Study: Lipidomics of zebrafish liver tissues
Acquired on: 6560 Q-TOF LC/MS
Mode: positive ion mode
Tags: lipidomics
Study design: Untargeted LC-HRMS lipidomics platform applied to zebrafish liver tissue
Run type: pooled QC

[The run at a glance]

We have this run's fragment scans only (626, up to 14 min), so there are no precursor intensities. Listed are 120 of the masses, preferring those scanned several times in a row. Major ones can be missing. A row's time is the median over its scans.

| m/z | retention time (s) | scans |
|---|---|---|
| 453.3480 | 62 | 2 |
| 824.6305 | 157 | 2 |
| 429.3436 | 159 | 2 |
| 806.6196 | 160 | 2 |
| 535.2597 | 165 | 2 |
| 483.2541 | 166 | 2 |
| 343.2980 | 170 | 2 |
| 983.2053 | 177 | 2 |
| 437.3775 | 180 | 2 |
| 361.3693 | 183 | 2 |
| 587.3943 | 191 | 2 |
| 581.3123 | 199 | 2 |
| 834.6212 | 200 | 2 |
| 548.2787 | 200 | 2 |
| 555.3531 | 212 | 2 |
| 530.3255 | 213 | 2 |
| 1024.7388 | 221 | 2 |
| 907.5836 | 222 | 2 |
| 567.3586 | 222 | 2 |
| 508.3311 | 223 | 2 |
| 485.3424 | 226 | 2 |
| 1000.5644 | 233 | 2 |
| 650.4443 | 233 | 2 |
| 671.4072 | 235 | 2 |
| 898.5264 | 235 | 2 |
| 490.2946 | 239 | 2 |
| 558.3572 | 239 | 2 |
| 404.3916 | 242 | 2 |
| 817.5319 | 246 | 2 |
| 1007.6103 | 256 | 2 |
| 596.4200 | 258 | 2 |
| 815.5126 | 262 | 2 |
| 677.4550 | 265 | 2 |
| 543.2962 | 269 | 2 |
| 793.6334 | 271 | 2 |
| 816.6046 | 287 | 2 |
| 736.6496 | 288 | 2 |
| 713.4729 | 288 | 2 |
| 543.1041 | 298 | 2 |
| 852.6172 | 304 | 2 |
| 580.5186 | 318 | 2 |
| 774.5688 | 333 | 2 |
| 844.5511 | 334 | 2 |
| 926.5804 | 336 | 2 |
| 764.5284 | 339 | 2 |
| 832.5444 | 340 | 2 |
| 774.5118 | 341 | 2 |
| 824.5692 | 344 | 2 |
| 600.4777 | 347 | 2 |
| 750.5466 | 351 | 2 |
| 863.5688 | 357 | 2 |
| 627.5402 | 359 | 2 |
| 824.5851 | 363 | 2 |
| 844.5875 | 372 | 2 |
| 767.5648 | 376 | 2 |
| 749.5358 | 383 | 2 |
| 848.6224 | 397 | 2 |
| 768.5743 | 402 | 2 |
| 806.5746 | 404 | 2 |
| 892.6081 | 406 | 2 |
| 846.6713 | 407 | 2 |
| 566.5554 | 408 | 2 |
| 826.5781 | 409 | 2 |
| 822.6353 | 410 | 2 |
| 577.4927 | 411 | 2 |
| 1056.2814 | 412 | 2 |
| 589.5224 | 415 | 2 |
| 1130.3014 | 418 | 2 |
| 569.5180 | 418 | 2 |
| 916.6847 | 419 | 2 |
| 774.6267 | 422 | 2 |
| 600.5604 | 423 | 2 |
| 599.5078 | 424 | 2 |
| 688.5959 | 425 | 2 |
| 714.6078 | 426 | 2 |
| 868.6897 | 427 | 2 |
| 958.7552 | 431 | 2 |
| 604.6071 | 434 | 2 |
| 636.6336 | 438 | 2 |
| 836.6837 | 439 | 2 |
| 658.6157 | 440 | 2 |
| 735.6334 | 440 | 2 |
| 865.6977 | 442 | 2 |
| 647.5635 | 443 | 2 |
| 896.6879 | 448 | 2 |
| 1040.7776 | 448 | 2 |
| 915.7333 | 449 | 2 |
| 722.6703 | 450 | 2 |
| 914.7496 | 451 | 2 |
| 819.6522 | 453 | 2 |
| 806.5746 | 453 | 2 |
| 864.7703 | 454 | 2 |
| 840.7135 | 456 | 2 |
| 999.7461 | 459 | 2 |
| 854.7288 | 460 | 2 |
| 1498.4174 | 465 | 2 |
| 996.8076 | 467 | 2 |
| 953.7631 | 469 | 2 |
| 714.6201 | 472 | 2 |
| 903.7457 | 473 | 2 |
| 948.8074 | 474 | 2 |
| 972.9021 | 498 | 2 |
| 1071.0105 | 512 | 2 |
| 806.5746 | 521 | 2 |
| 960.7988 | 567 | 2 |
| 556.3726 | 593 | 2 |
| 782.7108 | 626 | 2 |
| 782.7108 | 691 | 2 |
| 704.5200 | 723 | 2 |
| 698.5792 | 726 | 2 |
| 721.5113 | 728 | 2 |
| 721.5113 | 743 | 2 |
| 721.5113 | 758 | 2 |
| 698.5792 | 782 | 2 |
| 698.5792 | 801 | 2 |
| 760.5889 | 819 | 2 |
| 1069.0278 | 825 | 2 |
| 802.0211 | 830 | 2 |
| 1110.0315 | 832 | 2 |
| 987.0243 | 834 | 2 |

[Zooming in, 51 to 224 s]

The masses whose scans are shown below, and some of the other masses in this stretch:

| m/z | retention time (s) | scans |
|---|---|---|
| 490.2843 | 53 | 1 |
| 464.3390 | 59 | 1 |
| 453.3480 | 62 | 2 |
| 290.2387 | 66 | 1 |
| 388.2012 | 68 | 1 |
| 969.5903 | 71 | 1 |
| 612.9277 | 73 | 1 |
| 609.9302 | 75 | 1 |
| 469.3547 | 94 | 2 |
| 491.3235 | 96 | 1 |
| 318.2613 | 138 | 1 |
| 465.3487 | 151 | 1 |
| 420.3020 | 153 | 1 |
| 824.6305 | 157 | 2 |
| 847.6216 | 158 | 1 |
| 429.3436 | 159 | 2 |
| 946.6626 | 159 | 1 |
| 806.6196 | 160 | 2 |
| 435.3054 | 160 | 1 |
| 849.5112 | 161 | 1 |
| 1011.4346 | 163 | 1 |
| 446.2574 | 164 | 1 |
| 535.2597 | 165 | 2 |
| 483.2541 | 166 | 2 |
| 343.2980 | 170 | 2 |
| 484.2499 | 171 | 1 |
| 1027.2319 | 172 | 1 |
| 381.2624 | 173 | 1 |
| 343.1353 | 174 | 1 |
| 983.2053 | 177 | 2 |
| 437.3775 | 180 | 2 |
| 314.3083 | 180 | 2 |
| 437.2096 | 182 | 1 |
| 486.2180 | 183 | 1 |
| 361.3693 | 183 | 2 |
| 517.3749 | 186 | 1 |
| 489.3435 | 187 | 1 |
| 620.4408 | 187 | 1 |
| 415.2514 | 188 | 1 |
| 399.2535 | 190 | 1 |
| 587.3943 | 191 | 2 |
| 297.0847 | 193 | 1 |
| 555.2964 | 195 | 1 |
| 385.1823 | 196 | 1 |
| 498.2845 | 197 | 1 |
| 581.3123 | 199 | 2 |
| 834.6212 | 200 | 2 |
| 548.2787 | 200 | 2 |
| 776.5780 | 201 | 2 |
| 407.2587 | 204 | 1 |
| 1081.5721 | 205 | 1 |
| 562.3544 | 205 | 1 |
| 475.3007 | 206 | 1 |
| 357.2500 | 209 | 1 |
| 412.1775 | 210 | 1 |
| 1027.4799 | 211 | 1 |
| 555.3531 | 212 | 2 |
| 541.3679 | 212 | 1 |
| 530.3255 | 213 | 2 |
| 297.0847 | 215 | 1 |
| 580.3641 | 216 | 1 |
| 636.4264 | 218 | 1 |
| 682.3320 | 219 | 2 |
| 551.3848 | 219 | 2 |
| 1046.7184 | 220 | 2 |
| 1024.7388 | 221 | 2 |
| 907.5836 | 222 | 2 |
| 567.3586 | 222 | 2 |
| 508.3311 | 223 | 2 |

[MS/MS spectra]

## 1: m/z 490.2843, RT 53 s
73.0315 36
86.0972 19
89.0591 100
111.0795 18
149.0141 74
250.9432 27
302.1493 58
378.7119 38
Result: Low-mass fragments fit 89.0591 C4H9O2+, 86.0972 C5H12N+. Possible markers: 89.0591 (polyethylene glycol unit), 86.0972 (leucine or isoleucine immonium).

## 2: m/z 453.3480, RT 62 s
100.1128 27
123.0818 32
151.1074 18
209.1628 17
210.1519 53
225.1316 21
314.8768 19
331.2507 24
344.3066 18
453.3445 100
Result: Best ion formula, uncertain: C24H45N4O4+. This scan alone may not settle the call.

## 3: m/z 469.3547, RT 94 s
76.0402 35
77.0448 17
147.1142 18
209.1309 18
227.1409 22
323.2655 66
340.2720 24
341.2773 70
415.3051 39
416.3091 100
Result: Low-mass fragments fit 76.0402 C2H6NO2+.

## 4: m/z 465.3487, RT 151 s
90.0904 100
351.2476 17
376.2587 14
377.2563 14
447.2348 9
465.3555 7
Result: Low-mass fragments fit 90.0904 C4H12NO+. Formula candidates: C23H50N2O5P+, score 0.14.

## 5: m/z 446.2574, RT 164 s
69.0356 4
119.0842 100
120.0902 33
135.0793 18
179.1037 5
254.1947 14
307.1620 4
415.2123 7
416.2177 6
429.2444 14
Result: The ion is C25H36NO6+. This scan alone may not settle the call.

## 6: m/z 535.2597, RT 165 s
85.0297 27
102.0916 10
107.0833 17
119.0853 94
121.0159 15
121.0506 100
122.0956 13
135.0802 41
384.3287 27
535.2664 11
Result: Low-mass fragments fit 122.0956 C8H12N+, 119.0853 C9H11+, 102.0916 C5H12NO+.

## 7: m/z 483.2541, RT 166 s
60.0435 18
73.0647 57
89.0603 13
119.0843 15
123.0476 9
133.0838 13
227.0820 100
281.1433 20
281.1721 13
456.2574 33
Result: Low-mass fragments fit 89.0603 C4H9O2+, 60.0435 C2H6NO+.

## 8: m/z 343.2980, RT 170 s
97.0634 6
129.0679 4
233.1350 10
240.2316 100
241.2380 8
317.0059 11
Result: The ion is C19H39N2O3+. This scan alone may not settle the call.
Peak formulas, by exact mass:
240.2316 C15H30NO+

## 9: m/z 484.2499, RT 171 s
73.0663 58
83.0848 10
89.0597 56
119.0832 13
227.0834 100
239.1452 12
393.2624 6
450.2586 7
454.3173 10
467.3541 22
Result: C25H39ClNO6+; most likely C25H35ClO6 as [M+NH4]+. No structure assigned. This scan alone may not settle the call.
Ranked candidates for C25H35ClO6 [M+NH4]+:
CC(C)(c1ccc(OCC(O)CCl)cc1)c1ccc(OCC(O)COCCCCO)cc1: 0.21
COCC(C)OCC(O)COc1ccc(C(C)(C)c2ccc(OCC(O)CCl)cc2)cc1 (in silico): 0.10
something else: 0.69
Peak formulas, by exact mass:
83.0848 C6H11+
227.0834 C12H16ClO2+
393.2624 C23H37O5+ (loss of C2H2ClNO)

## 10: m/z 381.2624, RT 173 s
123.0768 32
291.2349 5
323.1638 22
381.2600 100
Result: Best ion formula, uncertain: C20H38NaO5+. This ion alone may not settle the call.
Peak formulas, by exact mass:
123.0768 C6H12NaO+
381.2600 C20H38NaO5+ precursor

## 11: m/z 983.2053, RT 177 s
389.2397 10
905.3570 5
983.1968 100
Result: Best ion formula, uncertain: C50H40NaO20+. This ion alone may not settle the call.

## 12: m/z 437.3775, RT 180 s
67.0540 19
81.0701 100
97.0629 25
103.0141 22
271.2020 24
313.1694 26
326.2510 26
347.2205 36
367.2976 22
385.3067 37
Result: Low-mass fragments fit 81.0701 C6H9+, 67.0540 C5H7+.

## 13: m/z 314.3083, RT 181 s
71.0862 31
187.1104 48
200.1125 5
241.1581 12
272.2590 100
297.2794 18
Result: The ion is C19H40NO2+.
Peak formulas, by exact mass:
71.0862 C5H11+
272.2590 C16H34NO2+ (loss of C3H6)
297.2794 C19H37O2+ (loss of NH3)

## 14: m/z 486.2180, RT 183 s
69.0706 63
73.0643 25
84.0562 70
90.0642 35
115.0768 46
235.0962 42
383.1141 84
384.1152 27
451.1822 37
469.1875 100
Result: Losses from the precursor: NH3 to 469.1875. Low-mass fragments fit 69.0706 C5H9+.

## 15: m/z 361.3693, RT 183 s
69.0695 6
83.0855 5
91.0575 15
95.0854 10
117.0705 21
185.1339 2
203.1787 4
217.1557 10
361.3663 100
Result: Tentatively Cetalkonium, CCCCCCCCCCCCCCCC[N+](C)(C)Cc1ccccc1 or a related isomer (C25H46N, [M]+). What was isolated is the M+1 isotope of that ion.

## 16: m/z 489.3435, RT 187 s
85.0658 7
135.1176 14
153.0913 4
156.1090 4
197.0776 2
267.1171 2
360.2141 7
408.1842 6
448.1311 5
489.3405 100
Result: Tentatively CCCCCCCCCCOCCOCCOCCOCCOCCOCCOCCO or a related isomer (C24H50O8, [M+Na]+). Likely class: Organooxygen compounds. This ion alone may not settle the call.
Peak formulas, by exact mass:
85.0658 C5H9O+
135.1176 C10H15+
153.0913 C9H13O2+
489.3405 C24H50NaO8+ precursor

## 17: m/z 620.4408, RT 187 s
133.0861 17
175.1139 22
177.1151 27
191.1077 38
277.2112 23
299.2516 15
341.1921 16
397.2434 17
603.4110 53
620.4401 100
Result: The ion is C32H62NO10+. This scan alone may not settle the call.
Peak formulas, by exact mass:
133.0861 C6H13O3+
177.1151 C11H15NO+•
191.1077 C12H15O2+
397.2434 C18H37O9+
603.4110 C32H59O10+ (loss of NH3)
620.4401 C32H62NO10+ precursor

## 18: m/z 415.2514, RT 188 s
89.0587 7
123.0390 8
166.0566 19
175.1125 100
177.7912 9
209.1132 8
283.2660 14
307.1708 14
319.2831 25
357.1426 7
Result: Low-mass fragments fit 89.0587 C4H9O2+.

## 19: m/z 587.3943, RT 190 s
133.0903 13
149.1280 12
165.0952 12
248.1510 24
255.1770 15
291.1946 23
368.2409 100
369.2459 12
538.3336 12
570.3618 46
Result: Losses from the precursor: NH3 to 570.3618. Low-mass fragments fit 149.1280 C6H17N2O2+.

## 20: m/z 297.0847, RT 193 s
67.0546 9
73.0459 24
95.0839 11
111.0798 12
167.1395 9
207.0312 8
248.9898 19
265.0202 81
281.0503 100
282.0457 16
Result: Likely siloxane background ion.

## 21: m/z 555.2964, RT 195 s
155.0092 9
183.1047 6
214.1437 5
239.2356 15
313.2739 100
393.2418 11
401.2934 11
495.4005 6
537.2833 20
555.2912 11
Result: Losses from the precursor: H2O to 537.2833. Formula candidates: C27H43N2O10+, score 0.34.

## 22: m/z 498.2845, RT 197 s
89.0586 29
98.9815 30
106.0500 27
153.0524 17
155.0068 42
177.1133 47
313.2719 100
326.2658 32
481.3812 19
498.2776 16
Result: A weak lead: LPS 16:0, C22H44NO9P, [M+H]+.

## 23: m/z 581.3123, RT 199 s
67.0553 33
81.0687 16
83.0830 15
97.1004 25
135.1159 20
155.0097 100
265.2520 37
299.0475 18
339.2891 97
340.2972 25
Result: A weak lead: LPI 18:1, C27H51O12P, [M+H-H2O]+.
Peak formulas, by exact mass:
81.0687 C6H9+
97.1004 C7H13+
135.1159 C10H15+
155.0097 C3H8O5P+
265.2520 C18H33O+
339.2891 C21H39O3+

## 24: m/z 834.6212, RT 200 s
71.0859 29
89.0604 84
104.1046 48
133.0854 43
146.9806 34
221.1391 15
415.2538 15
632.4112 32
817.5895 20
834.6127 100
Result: Best ion formula, uncertain: C41H88NO15+. Likely class: Organooxygen compounds.
Peak formulas, by exact mass:
71.0859 C5H11+
89.0604 C4H9O2+
133.0854 C6H13O3+
221.1391 C10H21O5+
415.2538 C18H39O10+
817.5895 C41H85O15+ (loss of NH3)
834.6127 C41H88NO15+ precursor

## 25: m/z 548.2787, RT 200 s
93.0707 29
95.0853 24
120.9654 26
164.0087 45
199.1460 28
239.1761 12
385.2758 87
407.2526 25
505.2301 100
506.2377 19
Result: A weak lead: LPE 22:6, C27H44NO7P, [M+Na]+. This ion alone may not settle the call.
Peak formulas, by exact mass:
93.0707 C7H9+
95.0853 C7H11+
164.0087 C2H8NNaO4P+
385.2758 C25H37O3+
505.2301 C25H39NaO7P+ (loss of C2H5N)
506.2377 C25H40NaO7P+•

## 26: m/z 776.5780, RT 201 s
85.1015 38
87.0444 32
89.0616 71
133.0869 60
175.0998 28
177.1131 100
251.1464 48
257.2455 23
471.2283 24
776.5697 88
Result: Best ion formula, uncertain: C38H82NO14+.
Peak formulas, by exact mass:
85.1015 C6H13+
87.0444 C4H7O2+
133.0869 C6H13O3+
175.0998 C11H13NO+•
177.1131 C8H17O4+
257.2455 C16H33O2+
776.5697 C38H82NO14+ precursor

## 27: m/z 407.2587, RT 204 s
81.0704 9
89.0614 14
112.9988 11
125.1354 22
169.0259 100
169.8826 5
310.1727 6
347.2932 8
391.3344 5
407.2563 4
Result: Low-mass fragments fit 81.0704 C6H9+. Formula candidates: C20H40O6P+, score 0.31.

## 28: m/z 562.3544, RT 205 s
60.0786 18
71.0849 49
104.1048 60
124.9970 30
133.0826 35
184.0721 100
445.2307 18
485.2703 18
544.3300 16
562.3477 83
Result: Best ion formula, uncertain: C28H53NO8P+. This scan alone may not settle the call.

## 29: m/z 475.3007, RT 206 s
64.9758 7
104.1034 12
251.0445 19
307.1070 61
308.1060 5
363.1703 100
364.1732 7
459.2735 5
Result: C28H44O4P+; most likely C28H43O4P as [M+H]+. No structure assigned.
Peak formulas, by exact mass:
307.1070 C16H20O4P+
363.1703 C20H28O4P+

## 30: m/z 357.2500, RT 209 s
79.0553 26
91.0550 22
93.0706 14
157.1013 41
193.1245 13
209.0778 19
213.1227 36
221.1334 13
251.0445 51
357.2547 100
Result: Low-mass fragments fit 157.1013 C12H13+, 93.0706 C7H9+, 91.0550 C7H7+. Possible markers: 91.0550 (benzyl or tropylium).

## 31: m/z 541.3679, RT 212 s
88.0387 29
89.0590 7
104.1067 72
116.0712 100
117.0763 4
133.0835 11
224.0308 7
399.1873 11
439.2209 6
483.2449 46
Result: Low-mass fragments fit 116.0712 C5H10NO2+, 104.1067 C5H14NO+, 89.0590 C4H9O2+, 88.0387 C3H6NO2+. Possible markers: 104.1067 (choline).

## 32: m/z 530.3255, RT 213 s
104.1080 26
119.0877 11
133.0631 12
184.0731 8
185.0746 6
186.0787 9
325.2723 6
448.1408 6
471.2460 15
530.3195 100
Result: Best ion formula, uncertain: C25H50NNaO7P+. Likely class: Glycerophospholipids. This scan alone may not settle the call.
Peak formulas, by exact mass:
133.0631 C7H10NaO+
471.2460 C22H41NaO7P+ (loss of C3H9N)
530.3195 C25H50NNaO7P+ precursor

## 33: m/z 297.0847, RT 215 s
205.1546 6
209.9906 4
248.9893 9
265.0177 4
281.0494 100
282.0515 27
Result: Likely siloxane background ion.

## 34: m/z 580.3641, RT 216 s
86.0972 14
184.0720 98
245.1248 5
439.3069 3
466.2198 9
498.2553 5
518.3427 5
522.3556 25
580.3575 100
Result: Best ion formula, uncertain: C28H55NO9P+. This scan alone may not settle the call.
Peak formulas, by exact mass:
86.0972 C5H12N+
184.0720 C5H15NO4P+
466.2198 C20H37NO9P+
522.3556 C26H53NO7P+ (loss of C2H2O2)
580.3575 C28H55NO9P+ precursor

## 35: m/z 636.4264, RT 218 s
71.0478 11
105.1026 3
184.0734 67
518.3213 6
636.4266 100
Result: Best ion formula, uncertain: C32H63NO9P+.
Peak formulas, by exact mass:
184.0734 C5H15NO4P+
518.3213 C26H49NO7P+
636.4266 C32H63NO9P+ precursor

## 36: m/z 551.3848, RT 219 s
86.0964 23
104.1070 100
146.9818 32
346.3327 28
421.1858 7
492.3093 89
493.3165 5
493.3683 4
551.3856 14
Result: Low-mass fragments fit 104.1070 C5H14NO+, 86.0964 C5H12N+. Possible markers: 104.1070 (choline), 86.0964 (leucine or isoleucine immonium).

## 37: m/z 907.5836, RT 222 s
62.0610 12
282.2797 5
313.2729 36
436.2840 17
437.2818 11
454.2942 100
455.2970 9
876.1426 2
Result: The ion is C42H89N2O14P2+. Likely class: Glycerophospholipids.
Peak formulas, by exact mass:
62.0610 C2H8NO+
282.2797 C18H36NO+
313.2729 C19H37O3+

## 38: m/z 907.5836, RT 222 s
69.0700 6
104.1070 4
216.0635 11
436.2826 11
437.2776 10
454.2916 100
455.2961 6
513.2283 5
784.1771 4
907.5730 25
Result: Best ion formula, uncertain: C42H89N2O14P2+.
Peak formulas, by exact mass:
69.0700 C5H9+
216.0635 C5H15NO6P+
907.5730 C42H89N2O14P2+ precursor

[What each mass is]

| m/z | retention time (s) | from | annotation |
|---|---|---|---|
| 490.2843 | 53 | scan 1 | no label |
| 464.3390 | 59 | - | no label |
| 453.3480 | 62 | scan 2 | tentatively C24H45N4O4+ |
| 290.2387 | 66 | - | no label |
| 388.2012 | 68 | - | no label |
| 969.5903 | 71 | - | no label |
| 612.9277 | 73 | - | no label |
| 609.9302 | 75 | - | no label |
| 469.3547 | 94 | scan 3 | no label |
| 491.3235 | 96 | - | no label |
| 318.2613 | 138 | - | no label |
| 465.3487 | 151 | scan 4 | no label |
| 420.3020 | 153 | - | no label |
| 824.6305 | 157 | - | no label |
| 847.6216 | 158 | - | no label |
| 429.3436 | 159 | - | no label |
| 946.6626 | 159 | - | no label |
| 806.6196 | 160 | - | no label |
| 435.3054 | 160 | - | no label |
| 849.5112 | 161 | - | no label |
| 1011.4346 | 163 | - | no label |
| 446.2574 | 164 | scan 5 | probably C25H36NO6+ |
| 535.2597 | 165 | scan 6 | no label |
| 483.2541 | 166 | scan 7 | no label |
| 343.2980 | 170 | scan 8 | probably C19H39N2O3+ |
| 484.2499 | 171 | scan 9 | probably C25H35ClO6 [M+NH4]+ |
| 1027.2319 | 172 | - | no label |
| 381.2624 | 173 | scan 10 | tentatively C20H38NaO5+ |
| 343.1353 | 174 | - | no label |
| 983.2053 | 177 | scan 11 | tentatively C50H40NaO20+ |
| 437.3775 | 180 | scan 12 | no label |
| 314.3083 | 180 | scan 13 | C19H40NO2+ |
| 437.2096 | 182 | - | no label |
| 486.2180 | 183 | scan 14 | no label |
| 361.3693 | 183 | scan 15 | perhaps an isotope peak of C25H46N+ |
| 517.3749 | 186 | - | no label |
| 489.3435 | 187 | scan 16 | tentatively CCCCCCCCCCOCCOCCOCCOCCOCCOCCOCCO or an isomer, C24H50O8 [M+Na]+, usually a lab contaminant |
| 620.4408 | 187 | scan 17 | probably C32H62NO10+ |
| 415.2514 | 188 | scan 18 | no label |
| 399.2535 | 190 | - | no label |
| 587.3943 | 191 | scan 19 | no label |
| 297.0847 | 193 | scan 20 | probably a siloxane background ion |
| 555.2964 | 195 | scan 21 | no label |
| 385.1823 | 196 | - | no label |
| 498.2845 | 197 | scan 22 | tentatively LPS 16:0, C22H44NO9P [M+H]+ |
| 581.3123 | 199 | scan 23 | tentatively LPI 18:1, C27H51O12P [M+H-H2O]+ |
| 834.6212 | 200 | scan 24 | tentatively C41H88NO15+ |
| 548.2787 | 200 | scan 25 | tentatively LPE 22:6, C27H44NO7P [M+Na]+ |
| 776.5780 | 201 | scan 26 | tentatively C38H82NO14+ |
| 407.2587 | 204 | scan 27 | no label |
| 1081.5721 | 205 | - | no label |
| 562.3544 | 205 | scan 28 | tentatively C28H53NO8P+ |
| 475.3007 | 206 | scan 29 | probably C28H43O4P [M+H]+ |
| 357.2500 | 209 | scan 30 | no label |
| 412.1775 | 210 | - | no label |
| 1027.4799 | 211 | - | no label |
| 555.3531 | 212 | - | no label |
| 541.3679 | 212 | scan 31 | no label |
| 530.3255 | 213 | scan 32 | tentatively C25H50NNaO7P+ |
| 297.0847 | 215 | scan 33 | probably a siloxane background ion |
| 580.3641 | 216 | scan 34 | tentatively C28H55NO9P+ |
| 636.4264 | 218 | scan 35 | tentatively C32H63NO9P+ |
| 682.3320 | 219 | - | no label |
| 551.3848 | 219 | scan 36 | no label |
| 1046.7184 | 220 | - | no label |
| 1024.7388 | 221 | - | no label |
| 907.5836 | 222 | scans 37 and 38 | C42H89N2O14P2+ |
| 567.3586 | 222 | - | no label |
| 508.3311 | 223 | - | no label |